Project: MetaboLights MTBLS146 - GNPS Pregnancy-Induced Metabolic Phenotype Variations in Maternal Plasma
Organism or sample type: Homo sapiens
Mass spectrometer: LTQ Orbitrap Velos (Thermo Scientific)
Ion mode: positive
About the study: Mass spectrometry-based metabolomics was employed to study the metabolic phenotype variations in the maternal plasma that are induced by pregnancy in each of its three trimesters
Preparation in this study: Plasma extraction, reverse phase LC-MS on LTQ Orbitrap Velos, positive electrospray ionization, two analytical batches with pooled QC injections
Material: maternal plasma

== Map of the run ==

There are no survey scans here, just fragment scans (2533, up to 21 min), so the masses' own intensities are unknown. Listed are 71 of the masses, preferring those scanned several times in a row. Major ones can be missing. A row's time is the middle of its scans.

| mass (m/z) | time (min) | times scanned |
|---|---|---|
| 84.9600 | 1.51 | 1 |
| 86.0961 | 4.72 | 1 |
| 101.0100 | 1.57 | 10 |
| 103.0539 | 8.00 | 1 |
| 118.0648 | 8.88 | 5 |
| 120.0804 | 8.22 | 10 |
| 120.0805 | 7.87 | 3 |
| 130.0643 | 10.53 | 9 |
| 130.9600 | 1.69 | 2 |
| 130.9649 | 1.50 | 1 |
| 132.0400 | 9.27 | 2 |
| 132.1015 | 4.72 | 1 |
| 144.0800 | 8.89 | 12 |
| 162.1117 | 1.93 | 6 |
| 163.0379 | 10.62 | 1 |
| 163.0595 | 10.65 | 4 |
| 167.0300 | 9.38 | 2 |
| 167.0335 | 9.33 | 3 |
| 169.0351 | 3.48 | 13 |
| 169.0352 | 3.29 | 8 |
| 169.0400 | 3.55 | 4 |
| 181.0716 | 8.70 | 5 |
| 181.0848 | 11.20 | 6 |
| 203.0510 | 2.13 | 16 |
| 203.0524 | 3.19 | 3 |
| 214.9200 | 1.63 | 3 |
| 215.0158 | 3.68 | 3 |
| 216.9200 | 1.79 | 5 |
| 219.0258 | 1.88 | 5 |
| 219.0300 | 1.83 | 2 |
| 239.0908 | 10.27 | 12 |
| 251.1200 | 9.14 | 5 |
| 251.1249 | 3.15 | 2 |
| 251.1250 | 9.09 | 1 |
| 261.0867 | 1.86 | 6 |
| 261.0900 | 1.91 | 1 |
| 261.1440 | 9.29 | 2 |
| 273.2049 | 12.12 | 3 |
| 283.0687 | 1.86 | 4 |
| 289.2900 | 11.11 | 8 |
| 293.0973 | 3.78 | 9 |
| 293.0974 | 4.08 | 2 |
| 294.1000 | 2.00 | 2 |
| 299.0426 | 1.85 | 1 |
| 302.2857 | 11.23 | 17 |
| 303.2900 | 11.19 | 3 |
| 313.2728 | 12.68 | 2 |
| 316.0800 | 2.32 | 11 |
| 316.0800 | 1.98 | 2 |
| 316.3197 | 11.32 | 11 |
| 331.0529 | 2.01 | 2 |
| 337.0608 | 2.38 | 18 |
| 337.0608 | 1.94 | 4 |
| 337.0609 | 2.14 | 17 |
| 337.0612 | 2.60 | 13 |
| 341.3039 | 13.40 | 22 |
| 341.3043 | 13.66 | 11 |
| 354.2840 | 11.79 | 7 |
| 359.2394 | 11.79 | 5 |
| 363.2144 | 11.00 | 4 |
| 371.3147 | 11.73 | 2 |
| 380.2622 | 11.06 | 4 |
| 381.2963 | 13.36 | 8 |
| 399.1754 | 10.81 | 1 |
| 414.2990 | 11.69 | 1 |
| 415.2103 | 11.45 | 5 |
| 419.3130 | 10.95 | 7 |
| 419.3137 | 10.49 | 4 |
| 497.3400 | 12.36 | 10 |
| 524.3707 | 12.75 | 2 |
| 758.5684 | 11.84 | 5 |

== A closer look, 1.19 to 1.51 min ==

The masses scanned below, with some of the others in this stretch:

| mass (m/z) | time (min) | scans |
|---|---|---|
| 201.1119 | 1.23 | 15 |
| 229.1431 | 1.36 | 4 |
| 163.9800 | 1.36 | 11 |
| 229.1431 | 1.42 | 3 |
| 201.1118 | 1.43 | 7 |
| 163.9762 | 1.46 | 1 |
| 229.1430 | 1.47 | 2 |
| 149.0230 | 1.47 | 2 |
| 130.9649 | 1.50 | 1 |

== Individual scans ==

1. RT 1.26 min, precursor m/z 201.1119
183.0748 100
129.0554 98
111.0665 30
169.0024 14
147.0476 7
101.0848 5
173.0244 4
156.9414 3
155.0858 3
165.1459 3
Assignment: Ion formula probably C10H17O4+. A better scan would help confirm this.

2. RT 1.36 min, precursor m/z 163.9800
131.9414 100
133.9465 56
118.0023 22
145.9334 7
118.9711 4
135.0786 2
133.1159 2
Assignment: Likely inorganic or metal-containing ion. A better scan would help confirm this. Estimated probability 0.78.

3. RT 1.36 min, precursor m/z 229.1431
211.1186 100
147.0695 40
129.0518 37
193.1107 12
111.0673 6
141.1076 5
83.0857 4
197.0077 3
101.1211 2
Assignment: Ion formula C12H21O4+; adduct and structure open. A better scan would help confirm this. Some main peaks are unassigned, so the spectrum may be mixed.

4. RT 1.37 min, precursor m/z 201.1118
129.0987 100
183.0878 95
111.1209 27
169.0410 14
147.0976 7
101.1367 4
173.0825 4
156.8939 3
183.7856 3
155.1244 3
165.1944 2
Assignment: Ion formula probably C10H17O4+. A better scan would help confirm this. Some main peaks are unassigned, so the spectrum may be mixed.

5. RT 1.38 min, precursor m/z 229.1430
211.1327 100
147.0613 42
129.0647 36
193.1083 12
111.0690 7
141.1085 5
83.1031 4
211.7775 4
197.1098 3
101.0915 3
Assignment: Ion formula probably C12H21O4+. A better scan would help confirm this. Estimated probability 0.88.
Peaks:
- 211.1327 = C12H19O3+ (loss of H2O)

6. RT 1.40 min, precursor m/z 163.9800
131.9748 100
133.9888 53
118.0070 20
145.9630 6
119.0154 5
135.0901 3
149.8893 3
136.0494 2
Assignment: Likely inorganic or metal-containing ion. A better scan would help confirm this. Estimated probability 0.78.

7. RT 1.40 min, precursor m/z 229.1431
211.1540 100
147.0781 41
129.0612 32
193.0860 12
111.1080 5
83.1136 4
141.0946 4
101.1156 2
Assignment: Ion formula probably C12H21O4+. A better scan would help confirm this. Some main peaks are unassigned, so the spectrum may be mixed.

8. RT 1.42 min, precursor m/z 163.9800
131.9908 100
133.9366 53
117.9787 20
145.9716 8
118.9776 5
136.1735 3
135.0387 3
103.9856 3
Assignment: Likely inorganic or metal-containing ion. Estimated probability 0.80.

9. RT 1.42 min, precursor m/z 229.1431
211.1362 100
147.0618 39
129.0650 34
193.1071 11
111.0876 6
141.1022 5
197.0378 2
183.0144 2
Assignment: Ion formula C12H21O4+; adduct and structure open. A better scan would help confirm this.

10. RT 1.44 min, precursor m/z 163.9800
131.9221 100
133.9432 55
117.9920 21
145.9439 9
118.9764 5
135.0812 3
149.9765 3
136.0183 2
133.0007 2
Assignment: Likely inorganic or metal-containing ion. A better scan would help confirm this. Estimated probability 0.78.

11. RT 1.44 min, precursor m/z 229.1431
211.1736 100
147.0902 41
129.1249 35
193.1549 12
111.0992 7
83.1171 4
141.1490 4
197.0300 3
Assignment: Ion formula probably C12H21O4+. A better scan would help confirm this. Some main peaks are unassigned, so the spectrum may be mixed.

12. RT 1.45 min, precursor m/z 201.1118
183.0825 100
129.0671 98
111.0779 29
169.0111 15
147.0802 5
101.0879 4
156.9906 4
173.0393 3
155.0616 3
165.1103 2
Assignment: Ion formula probably C10H17O4+. The call may need more than this one scan. Some main peaks are unassigned, so the spectrum may be mixed.

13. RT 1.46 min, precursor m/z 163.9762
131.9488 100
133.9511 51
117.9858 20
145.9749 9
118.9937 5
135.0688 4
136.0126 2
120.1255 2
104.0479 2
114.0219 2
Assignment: Likely inorganic or metal-containing ion. Estimated probability 0.80.

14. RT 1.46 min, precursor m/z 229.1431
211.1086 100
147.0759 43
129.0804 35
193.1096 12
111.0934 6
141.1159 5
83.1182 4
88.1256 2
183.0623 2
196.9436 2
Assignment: Ion formula probably C12H21O4+. A better scan would help confirm this. Some main peaks are unassigned, so the spectrum may be mixed.

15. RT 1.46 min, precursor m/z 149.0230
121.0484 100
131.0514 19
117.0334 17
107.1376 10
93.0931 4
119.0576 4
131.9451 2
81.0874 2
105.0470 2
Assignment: Ion formula probably C8H5O3+. A better scan would help confirm this. Some main peaks are unassigned, so the spectrum may be mixed.

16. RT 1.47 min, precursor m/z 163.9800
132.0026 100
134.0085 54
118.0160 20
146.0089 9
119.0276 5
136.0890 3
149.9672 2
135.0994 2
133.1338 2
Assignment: Likely inorganic or metal-containing ion. A better scan would help confirm this. Estimated probability 0.78.

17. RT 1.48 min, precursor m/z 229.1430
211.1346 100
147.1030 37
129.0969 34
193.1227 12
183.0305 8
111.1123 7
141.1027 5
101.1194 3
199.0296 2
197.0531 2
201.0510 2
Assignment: Ion formula probably C12H21O4+. A better scan would help confirm this. Estimated probability 0.86.
Peaks:
- 147.1030 = C7H15O3+ (loss of C5H6O)
- 193.1227 = C12H17O2+ (loss of 2 H2O)
- 211.1346 = C12H19O3+ (loss of H2O)

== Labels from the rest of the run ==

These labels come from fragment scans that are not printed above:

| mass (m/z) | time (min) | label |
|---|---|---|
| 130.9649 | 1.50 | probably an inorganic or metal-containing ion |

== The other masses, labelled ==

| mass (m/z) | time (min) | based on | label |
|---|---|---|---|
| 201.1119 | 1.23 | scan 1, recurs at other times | tentatively C10H17O4+ (perhaps background, or a peak's tail) |
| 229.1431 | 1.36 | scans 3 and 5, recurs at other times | probably C12H21O4+ (the spectrum may be mixed) (perhaps background, or a peak's tail) |
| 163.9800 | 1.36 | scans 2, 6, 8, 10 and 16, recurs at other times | probably an inorganic or metal-containing ion (perhaps background, or a peak's tail) |
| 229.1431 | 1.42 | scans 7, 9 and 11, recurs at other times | tentatively C12H21O4+ (the spectrum may be mixed) (perhaps background, or a peak's tail) |
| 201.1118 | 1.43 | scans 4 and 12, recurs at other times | tentatively C10H17O4+ (the spectrum may be mixed) (perhaps background, or a peak's tail) |
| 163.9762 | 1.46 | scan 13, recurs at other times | probably an inorganic or metal-containing ion (perhaps background, or a peak's tail) |
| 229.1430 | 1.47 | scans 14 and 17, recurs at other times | tentatively C12H21O4+ (the spectrum may be mixed) (perhaps background, or a peak's tail) |
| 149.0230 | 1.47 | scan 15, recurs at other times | tentatively C8H5O3+ (the spectrum may be mixed) (perhaps background, or a peak's tail) |